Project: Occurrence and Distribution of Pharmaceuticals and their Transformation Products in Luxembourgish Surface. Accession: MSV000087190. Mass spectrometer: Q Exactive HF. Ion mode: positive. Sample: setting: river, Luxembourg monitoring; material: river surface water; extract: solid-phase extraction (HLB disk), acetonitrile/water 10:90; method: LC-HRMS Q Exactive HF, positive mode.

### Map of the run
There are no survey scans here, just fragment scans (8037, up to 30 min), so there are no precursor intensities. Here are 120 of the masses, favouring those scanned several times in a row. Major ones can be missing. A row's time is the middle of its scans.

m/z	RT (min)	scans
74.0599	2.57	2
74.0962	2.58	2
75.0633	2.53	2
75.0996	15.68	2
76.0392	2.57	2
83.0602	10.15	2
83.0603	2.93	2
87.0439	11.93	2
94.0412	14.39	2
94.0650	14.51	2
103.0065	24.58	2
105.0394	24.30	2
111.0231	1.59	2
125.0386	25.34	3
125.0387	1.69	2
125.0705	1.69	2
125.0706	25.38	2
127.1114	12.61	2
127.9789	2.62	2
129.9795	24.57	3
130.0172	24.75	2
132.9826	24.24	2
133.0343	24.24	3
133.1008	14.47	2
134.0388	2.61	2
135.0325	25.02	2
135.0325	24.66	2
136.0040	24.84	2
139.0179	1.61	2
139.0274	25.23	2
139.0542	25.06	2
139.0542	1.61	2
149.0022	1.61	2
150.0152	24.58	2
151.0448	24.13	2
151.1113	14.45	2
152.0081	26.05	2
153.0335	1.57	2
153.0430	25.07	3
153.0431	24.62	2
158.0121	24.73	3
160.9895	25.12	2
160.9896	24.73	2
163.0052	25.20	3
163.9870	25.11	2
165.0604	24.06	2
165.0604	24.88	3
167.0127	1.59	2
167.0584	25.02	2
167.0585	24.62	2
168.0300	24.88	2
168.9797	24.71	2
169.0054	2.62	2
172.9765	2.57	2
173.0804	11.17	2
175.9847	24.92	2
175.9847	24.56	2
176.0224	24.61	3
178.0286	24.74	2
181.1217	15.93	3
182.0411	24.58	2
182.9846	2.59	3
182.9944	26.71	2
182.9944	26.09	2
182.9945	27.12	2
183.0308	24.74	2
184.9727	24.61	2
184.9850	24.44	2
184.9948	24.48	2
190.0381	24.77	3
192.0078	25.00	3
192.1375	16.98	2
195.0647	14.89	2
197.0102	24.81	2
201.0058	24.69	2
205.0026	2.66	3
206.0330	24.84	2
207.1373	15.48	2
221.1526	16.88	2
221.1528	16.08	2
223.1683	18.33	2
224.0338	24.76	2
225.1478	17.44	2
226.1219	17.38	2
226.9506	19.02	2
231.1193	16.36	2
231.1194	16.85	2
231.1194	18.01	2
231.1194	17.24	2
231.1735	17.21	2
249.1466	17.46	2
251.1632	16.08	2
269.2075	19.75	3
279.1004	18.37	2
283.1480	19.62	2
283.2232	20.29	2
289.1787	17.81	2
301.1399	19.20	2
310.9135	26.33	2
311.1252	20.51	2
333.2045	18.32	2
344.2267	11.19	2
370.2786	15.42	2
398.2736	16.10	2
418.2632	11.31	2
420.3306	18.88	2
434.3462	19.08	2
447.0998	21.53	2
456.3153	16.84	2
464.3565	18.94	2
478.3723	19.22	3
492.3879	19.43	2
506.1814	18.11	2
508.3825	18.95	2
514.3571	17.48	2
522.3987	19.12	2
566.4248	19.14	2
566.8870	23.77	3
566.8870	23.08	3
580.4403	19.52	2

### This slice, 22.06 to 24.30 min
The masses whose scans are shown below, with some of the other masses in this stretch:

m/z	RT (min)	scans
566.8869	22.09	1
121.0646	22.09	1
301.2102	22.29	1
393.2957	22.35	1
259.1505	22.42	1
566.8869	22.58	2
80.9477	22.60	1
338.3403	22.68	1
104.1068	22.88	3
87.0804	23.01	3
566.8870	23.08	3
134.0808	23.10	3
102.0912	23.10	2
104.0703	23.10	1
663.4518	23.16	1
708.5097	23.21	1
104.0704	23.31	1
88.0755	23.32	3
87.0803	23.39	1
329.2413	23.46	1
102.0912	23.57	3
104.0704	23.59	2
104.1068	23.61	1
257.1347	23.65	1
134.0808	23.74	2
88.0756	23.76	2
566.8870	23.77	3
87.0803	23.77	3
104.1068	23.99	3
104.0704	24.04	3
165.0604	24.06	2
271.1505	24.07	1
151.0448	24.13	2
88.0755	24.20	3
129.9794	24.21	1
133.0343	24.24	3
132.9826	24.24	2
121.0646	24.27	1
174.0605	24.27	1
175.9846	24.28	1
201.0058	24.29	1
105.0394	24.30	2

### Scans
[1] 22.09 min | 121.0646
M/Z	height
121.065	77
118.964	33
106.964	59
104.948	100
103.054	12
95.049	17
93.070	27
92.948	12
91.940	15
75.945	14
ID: Ion formula probably C8H9O+. Some main peaks are unassigned, so the spectrum may be mixed.

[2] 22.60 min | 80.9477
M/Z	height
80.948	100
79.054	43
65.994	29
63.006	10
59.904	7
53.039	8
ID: Formula: undetermined. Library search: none.

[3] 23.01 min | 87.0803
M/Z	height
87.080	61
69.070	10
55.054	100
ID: Likely formula C5H10O ([M+H]+, ion C5H11O+). Likely class: Organooxygen compounds.
Peak formulas, by exact mass: 55.054 = C4H7+ (loss of CH4O) | 69.070 = C5H9+ (loss of H2O) | 87.080 = C5H11O+ (precursor)
Chance of each structure for C5H10O [M+H]+: 0.06 Pentanal, CCCCC=O | 0.05 2-Pentanone, CCCC(C)=O | 0.05 Isovaleraldehyde, CC(C)CC=O | 0.84 something else

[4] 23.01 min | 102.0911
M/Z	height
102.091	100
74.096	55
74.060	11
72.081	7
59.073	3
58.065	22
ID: The ion is C5H12NO+.
Peak formulas, by exact mass: 58.065 = C3H8N+ (loss of C2H4O) | 72.081 = C4H10N+ (loss of CH2O) | 74.060 = C3H8NO+ (loss of C2H4) | 74.096 = C4H12N+ (loss of CO) | 102.091 = C5H12NO+ (precursor)

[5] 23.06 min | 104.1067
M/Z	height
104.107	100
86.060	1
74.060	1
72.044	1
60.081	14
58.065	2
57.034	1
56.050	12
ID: Choline, C[N+](C)(C)CCO; C5H14NO, [M]+. No standard was run. Likely class: Organonitrogen compounds.
Peak formulas, by exact mass: 56.050 = C3H6N+ | 57.034 = C3H5O+ | 58.065 = C3H8N+ dimethyliminium | 60.081 = C3H10N+ protonated trimethylamine | 74.060 = C3H8NO+ (loss of C2H6) | 104.107 = C5H14NO+ (precursor)
Chance of each structure for C5H14NO [M]+: 0.96 Choline, C[N+](C)(C)CCO | 0.04 something else

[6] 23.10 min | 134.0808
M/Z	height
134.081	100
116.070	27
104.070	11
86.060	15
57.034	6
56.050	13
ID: Likely formula C5H11NO3 ([M+H]+, ion C5H12NO3+).
Peak formulas, by exact mass: 56.050 = C3H6N+ (loss of C2H6O3) | 57.034 = C3H5O+ (loss of C2H7NO2) | 86.060 = C4H8NO+ (loss of CH4O2) | 104.070 = C4H10NO2+ (loss of CH2O) | 116.070 = C5H10NO2+ (loss of H2O) | 134.081 = C5H12NO3+ (precursor)
Chance of each structure for C5H11NO3 [M+H]+: 0.16 [4-(hydroxymethyl)-1,3-oxazolidin-4-yl]methanol, OCC1(CO)COCN1 | 0.05 6-amino-1,3-dioxepan-5-ol, NC1COCOCC1O | 0.79 something else

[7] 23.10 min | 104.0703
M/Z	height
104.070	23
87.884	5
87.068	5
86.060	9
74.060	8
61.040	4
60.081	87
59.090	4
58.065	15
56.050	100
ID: The ion is C4H10NO2+.
Peak formulas, by exact mass: 56.050 = C3H6N+ (loss of CH4O2) | 58.065 = C3H8N+ (loss of CH2O2) | 60.081 = C3H10N+ (loss of CO2) | 74.060 = C3H8NO+ (loss of CH2O) | 86.060 = C4H8NO+ (loss of H2O) | 104.070 = C4H10NO2+ (precursor)

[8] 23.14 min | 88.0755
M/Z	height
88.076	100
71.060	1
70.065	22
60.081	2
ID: Likely formula C4H9NO ([M+H]+, ion C4H10NO+).
Peak formulas, by exact mass: 60.081 = C3H10N+ (loss of CO) | 70.065 = C4H8N+ (loss of H2O) | 88.076 = C4H10NO+ (precursor)
Chance of each structure for C4H9NO [M+H]+: 0.32 Morpholine, C1COCCN1 | 0.09 2-(1-Aziridinyl)ethanol, OCCN1CC1 | 0.04 Dimethylacetamide, CC(=O)N(C)C | 0.55 something else

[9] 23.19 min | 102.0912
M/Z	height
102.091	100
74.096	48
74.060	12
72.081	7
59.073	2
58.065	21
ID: The ion is C5H12NO+.
Peak formulas, by exact mass: 58.065 = C3H8N+ (loss of C2H4O) | 72.081 = C4H10N+ (loss of CH2O) | 74.060 = C3H8NO+ (loss of C2H4) | 74.096 = C4H12N+ (loss of CO) | 102.091 = C5H12NO+ (precursor)

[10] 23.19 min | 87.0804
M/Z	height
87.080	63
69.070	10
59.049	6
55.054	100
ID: Likely formula C5H10O ([M+H]+, ion C5H11O+). Likely class: Organooxygen compounds.
Peak formulas, by exact mass: 55.054 = C4H7+ (loss of CH4O) | 59.049 = C3H7O+ (loss of C2H4) | 69.070 = C5H9+ (loss of H2O) | 87.080 = C5H11O+ (precursor)
Chance of each structure for C5H10O [M+H]+: 0.06 Pentanal, CCCCC=O | 0.05 2-Pentanone, CCCC(C)=O | 0.05 Isovaleraldehyde, CC(C)CC=O | 0.84 something else

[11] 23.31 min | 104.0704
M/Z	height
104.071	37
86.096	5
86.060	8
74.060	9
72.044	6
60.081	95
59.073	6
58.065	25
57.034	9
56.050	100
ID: The ion is C4H10NO2+.
Peak formulas, by exact mass: 56.050 = C3H6N+ (loss of CH4O2) | 57.034 = C3H5O+ (loss of CH5NO) | 58.065 = C3H8N+ (loss of CH2O2) | 60.081 = C3H10N+ (loss of CO2) | 72.044 = C3H6NO+ (loss of CH4O) | 74.060 = C3H8NO+ (loss of CH2O) | 86.060 = C4H8NO+ (loss of H2O) | 104.071 = C4H10NO2+ (precursor)

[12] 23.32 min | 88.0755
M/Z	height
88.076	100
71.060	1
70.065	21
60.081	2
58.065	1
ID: The ion is C4H10NO+.
Peak formulas, by exact mass: 58.065 = C3H8N+ (loss of CH2O) | 60.081 = C3H10N+ (loss of CO) | 70.065 = C4H8N+ (loss of H2O) | 88.076 = C4H10NO+ (precursor)

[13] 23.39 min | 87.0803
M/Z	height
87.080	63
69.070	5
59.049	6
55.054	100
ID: Likely formula C5H10O ([M+H]+, ion C5H11O+). Likely class: Organooxygen compounds.
Peak formulas, by exact mass: 55.054 = C4H7+ (loss of CH4O) | 59.049 = C3H7O+ (loss of C2H4) | 69.070 = C5H9+ (loss of H2O)
Chance of each structure for C5H10O [M+H]+: 0.06 Pentanal, CCCCC=O | 0.05 2-Pentanone, CCCC(C)=O | 0.05 Isovaleraldehyde, CC(C)CC=O | 0.84 something else

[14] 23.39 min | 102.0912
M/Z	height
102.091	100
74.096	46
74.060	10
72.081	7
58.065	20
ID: The ion is C5H12NO+.
Peak formulas, by exact mass: 58.065 = C3H8N+ (loss of C2H4O) | 72.081 = C4H10N+ (loss of CH2O) | 74.060 = C3H8NO+ (loss of C2H4) | 74.096 = C4H12N+ (loss of CO) | 102.091 = C5H12NO+ (precursor)

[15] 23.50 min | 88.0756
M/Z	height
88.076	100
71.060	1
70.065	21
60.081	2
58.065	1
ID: Likely formula C4H9NO ([M+H]+, ion C4H10NO+).
Peak formulas, by exact mass: 58.065 = C3H8N+ (loss of CH2O) | 60.081 = C3H10N+ (loss of CO) | 70.065 = C4H8N+ (loss of H2O) | 88.076 = C4H10NO+ (precursor)
Chance of each structure for C4H9NO [M+H]+: 0.32 Morpholine, C1COCCN1 | 0.09 2-(1-Aziridinyl)ethanol, OCCN1CC1 | 0.04 Dimethylacetamide, CC(=O)N(C)C | 0.55 something else

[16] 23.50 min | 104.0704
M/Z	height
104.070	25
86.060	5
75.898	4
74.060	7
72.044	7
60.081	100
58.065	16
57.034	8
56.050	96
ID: The ion is C4H10NO2+.
Peak formulas, by exact mass: 56.050 = C3H6N+ (loss of CH4O2) | 57.034 = C3H5O+ (loss of CH5NO) | 58.065 = C3H8N+ (loss of CH2O2) | 60.081 = C3H10N+ (loss of CO2) | 72.044 = C3H6NO+ (loss of CH4O) | 74.060 = C3H8NO+ (loss of CH2O) | 86.060 = C4H8NO+ (loss of H2O) | 104.070 = C4H10NO2+ (precursor)

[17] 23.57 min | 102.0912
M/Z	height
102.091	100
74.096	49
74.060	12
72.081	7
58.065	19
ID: The ion is C5H12NO+.
Peak formulas, by exact mass: 58.065 = C3H8N+ (loss of C2H4O) | 72.081 = C4H10N+ (loss of CH2O) | 74.060 = C3H8NO+ (loss of C2H4) | 74.096 = C4H12N+ (loss of CO) | 102.091 = C5H12NO+ (precursor)

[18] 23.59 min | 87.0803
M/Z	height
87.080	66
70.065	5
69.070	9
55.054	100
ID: Likely formula C5H10O ([M+H]+, ion C5H11O+).
Peak formulas, by exact mass: 55.054 = C4H7+ (loss of CH4O) | 69.070 = C5H9+ (loss of H2O) | 87.080 = C5H11O+ (precursor)
Chance of each structure for C5H10O [M+H]+: 0.06 Pentanal, CCCCC=O | 0.05 2-Pentanone, CCCC(C)=O | 0.05 Isovaleraldehyde, CC(C)CC=O | 0.84 something else

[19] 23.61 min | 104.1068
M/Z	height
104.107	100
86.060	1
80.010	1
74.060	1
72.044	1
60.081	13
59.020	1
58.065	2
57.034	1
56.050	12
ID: Choline, C[N+](C)(C)CCO; C5H14NO, [M]+. No standard was run.
Peak formulas, by exact mass: 56.050 = C3H6N+ | 57.034 = C3H5O+ | 58.065 = C3H8N+ dimethyliminium | 60.081 = C3H10N+ protonated trimethylamine | 74.060 = C3H8NO+ (loss of C2H6) | 104.107 = C5H14NO+ (precursor)
Chance of each structure for C5H14NO [M]+: 0.96 Choline, C[N+](C)(C)CCO | 0.04 something else

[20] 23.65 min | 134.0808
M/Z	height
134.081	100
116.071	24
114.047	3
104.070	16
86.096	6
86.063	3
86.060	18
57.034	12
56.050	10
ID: Likely formula C5H11NO3 ([M+H]+, ion C5H12NO3+).
Peak formulas, by exact mass: 56.050 = C3H6N+ (loss of C2H6O3) | 57.034 = C3H5O+ (loss of C2H7NO2) | 86.060 = C4H8NO+ (loss of CH4O2) | 104.070 = C4H10NO2+ (loss of CH2O) | 116.071 = C5H10NO2+ (loss of H2O) | 134.081 = C5H12NO3+ (precursor)
Chance of each structure for C5H11NO3 [M+H]+: 0.16 [4-(hydroxymethyl)-1,3-oxazolidin-4-yl]methanol, OCC1(CO)COCN1 | 0.05 6-amino-1,3-dioxepan-5-ol, NC1COCOCC1O | 0.79 something else

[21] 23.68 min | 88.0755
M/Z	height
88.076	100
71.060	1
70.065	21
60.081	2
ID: Likely formula C4H9NO ([M+H]+, ion C4H10NO+).
Peak formulas, by exact mass: 60.081 = C3H10N+ (loss of CO) | 70.065 = C4H8N+ (loss of H2O) | 88.076 = C4H10NO+ (precursor)
Chance of each structure for C4H9NO [M+H]+: 0.32 Morpholine, C1COCCN1 | 0.09 2-(1-Aziridinyl)ethanol, OCCN1CC1 | 0.04 Dimethylacetamide, CC(=O)N(C)C | 0.55 something else

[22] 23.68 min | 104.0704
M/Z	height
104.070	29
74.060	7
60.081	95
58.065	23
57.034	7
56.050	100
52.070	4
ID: The ion is C4H10NO2+.
Peak formulas, by exact mass: 56.050 = C3H6N+ (loss of CH4O2) | 57.034 = C3H5O+ (loss of CH5NO) | 58.065 = C3H8N+ (loss of CH2O2) | 60.081 = C3H10N+ (loss of CO2) | 74.060 = C3H8NO+ (loss of CH2O) | 104.070 = C4H10NO2+ (precursor)

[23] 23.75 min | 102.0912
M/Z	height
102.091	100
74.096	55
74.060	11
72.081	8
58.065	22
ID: The ion is C5H12NO+.
Peak formulas, by exact mass: 58.065 = C3H8N+ (loss of C2H4O) | 72.081 = C4H10N+ (loss of CH2O) | 74.060 = C3H8NO+ (loss of C2H4) | 74.096 = C4H12N+ (loss of CO) | 102.091 = C5H12NO+ (precursor)

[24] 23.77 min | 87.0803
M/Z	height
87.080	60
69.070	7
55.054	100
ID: Likely formula C5H10O ([M+H]+, ion C5H11O+). Likely class: Organooxygen compounds.
Peak formulas, by exact mass: 55.054 = C4H7+ (loss of CH4O) | 69.070 = C5H9+ (loss of H2O) | 87.080 = C5H11O+ (precursor)
Chance of each structure for C5H10O [M+H]+: 0.06 Pentanal, CCCCC=O | 0.05 2-Pentanone, CCCC(C)=O | 0.05 Isovaleraldehyde, CC(C)CC=O | 0.84 something else

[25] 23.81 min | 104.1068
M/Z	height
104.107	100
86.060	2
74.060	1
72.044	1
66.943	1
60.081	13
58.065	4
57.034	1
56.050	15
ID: Choline, C[N+](C)(C)CCO; C5H14NO, [M]+. No standard was run. Likely class: Organonitrogen compounds.
Peak formulas, by exact mass: 56.050 = C3H6N+ | 57.034 = C3H5O+ | 58.065 = C3H8N+ dimethyliminium | 60.081 = C3H10N+ protonated trimethylamine | 74.060 = C3H8NO+ (loss of C2H6) | 104.107 = C5H14NO+ (precursor)
Chance of each structure for C5H14NO [M]+: 0.96 Choline, C[N+](C)(C)CCO | 0.04 something else

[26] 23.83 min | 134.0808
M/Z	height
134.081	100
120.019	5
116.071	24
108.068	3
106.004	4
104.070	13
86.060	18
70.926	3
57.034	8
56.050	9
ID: Likely formula C5H11NO3 ([M+H]+, ion C5H12NO3+).
Peak formulas, by exact mass: 56.050 = C3H6N+ (loss of C2H6O3) | 57.034 = C3H5O+ (loss of C2H7NO2) | 86.060 = C4H8NO+ (loss of CH4O2) | 104.070 = C4H10NO2+ (loss of CH2O) | 116.071 = C5H10NO2+ (loss of H2O) | 134.081 = C5H12NO3+ (precursor)
Chance of each structure for C5H11NO3 [M+H]+: 0.34 [4-(hydroxymethyl)-1,3-oxazolidin-4-yl]methanol, OCC1(CO)COCN1 | 0.04 N,N-bis(hydroxymethyl)propanamide, CCC(=O)N(CO)CO | 0.04 2-(hydroxymethyl)-2-(methylideneamino)propane-1,3-diol, C=NC(CO)(CO)CO | 0.03 6-amino-1,3-dioxepan-5-ol, NC1COCOCC1O | 0.55 something else

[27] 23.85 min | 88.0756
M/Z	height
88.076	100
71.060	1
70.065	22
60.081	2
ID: Likely formula C4H9NO ([M+H]+, ion C4H10NO+).
Peak formulas, by exact mass: 60.081 = C3H10N+ (loss of CO) | 70.065 = C4H8N+ (loss of H2O) | 88.076 = C4H10NO+ (precursor)
Chance of each structure for C4H9NO [M+H]+: 0.32 Morpholine, C1COCCN1 | 0.09 2-(1-Aziridinyl)ethanol, OCCN1CC1 | 0.04 Dimethylacetamide, CC(=O)N(C)C | 0.55 something else

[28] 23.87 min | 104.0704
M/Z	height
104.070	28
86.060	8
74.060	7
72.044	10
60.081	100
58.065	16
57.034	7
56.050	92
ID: The ion is C4H10NO2+.
Peak formulas, by exact mass: 56.050 = C3H6N+ (loss of CH4O2) | 57.034 = C3H5O+ (loss of CH5NO) | 58.065 = C3H8N+ (loss of CH2O2) | 60.081 = C3H10N+ (loss of CO2) | 72.044 = C3H6NO+ (loss of CH4O) | 74.060 = C3H8NO+ (loss of CH2O) | 86.060 = C4H8NO+ (loss of H2O) | 104.070 = C4H10NO2+ (precursor)

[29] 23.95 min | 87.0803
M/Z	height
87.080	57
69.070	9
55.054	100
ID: Likely formula C5H10O ([M+H]+, ion C5H11O+). Likely class: Organooxygen compounds.
Peak formulas, by exact mass: 55.054 = C4H7+ (loss of CH4O) | 69.070 = C5H9+ (loss of H2O) | 87.080 = C5H11O+ (precursor)
Chance of each structure for C5H10O [M+H]+: 0.06 Pentanal, CCCCC=O | 0.05 2-Pentanone, CCCC(C)=O | 0.05 Isovaleraldehyde, CC(C)CC=O | 0.84 something else

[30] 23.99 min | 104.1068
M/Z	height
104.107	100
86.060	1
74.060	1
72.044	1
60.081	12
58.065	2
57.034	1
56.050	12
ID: Choline, C[N+](C)(C)CCO; C5H14NO, [M]+. No standard was run.
Peak formulas, by exact mass: 56.050 = C3H6N+ | 57.034 = C3H5O+ | 58.065 = C3H8N+ dimethyliminium | 60.081 = C3H10N+ protonated trimethylamine | 74.060 = C3H8NO+ (loss of C2H6) | 104.107 = C5H14NO+ (precursor)
Chance of each structure for C5H14NO [M]+: 0.96 Choline, C[N+](C)(C)CCO | 0.04 something else

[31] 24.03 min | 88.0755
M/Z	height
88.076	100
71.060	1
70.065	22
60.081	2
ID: Likely formula C4H9NO ([M+H]+, ion C4H10NO+).
Peak formulas, by exact mass: 60.081 = C3H10N+ (loss of CO) | 70.065 = C4H8N+ (loss of H2O) | 88.076 = C4H10NO+ (precursor)
Chance of each structure for C4H9NO [M+H]+: 0.32 Morpholine, C1COCCN1 | 0.09 2-(1-Aziridinyl)ethanol, OCCN1CC1 | 0.04 Dimethylacetamide, CC(=O)N(C)C | 0.55 something else

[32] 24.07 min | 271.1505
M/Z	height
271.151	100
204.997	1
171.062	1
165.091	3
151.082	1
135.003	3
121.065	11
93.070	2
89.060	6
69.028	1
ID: Fragments with one fitting formula: 93.070 C7H9+, 89.060 C4H9O2+. Possible markers: 89.060 (polyethylene glycol unit). Formula: undetermined. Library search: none.

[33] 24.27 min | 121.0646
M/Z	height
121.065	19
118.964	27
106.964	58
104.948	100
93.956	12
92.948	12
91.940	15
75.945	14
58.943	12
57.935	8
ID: Ion formula probably C8H9O+. Some main peaks are unassigned, so the spectrum may be mixed.

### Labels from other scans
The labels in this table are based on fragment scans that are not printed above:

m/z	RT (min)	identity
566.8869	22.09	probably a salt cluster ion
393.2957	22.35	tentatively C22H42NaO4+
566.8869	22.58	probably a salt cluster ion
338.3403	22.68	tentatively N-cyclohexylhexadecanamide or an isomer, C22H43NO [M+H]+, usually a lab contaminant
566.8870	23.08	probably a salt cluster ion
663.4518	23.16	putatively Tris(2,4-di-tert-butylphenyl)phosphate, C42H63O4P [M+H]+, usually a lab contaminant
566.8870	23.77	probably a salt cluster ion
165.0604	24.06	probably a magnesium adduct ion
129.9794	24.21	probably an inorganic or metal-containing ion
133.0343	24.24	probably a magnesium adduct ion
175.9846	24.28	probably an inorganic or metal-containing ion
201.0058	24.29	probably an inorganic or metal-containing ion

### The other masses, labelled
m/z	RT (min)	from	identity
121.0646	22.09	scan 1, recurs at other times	tentatively C8H9O+ (the spectrum may be mixed) (perhaps background, or a peak's tail)
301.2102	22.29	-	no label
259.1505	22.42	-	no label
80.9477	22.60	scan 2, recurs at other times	no label (perhaps background, or a peak's tail)
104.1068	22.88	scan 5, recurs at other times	Choline, C5H14NO [M]+ (perhaps background, or a peak's tail)
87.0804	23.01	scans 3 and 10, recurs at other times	probably C5H10O [M+H]+ (perhaps background, or a peak's tail)
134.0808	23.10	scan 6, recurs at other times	probably C5H11NO3 [M+H]+ (perhaps background, or a peak's tail)
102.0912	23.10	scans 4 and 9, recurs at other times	C5H12NO+ (perhaps background, or a peak's tail)
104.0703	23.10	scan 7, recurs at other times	C4H10NO2+ (perhaps background, or a peak's tail)
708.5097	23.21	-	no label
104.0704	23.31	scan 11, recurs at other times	C4H10NO2+ (perhaps background, or a peak's tail)
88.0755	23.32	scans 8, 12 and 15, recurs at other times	probably C4H9NO [M+H]+ (perhaps background, or a peak's tail)
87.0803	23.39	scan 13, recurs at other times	probably C5H10O [M+H]+ (perhaps background, or a peak's tail)
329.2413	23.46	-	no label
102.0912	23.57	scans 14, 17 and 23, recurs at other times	C5H12NO+ (perhaps background, or a peak's tail)
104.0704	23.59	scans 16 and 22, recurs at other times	C4H10NO2+ (perhaps background, or a peak's tail)
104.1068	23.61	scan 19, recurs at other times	Choline, C5H14NO [M]+ (perhaps background, or a peak's tail)
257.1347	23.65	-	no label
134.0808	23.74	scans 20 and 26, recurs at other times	probably C5H11NO3 [M+H]+ (perhaps background, or a peak's tail)
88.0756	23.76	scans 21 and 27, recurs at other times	probably C4H9NO [M+H]+ (perhaps background, or a peak's tail)
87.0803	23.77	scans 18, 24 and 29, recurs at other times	probably C5H10O [M+H]+ (perhaps background, or a peak's tail)
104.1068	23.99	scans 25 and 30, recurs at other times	Choline, C5H14NO [M]+ (perhaps background, or a peak's tail)
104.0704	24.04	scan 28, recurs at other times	C4H10NO2+ (perhaps background, or a peak's tail)
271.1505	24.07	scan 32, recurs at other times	no label (perhaps background, or a peak's tail)
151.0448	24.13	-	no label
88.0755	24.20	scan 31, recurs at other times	probably C4H9NO [M+H]+ (perhaps background, or a peak's tail)
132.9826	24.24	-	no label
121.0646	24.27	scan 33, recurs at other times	tentatively C8H9O+ (the spectrum may be mixed) (perhaps background, or a peak's tail)
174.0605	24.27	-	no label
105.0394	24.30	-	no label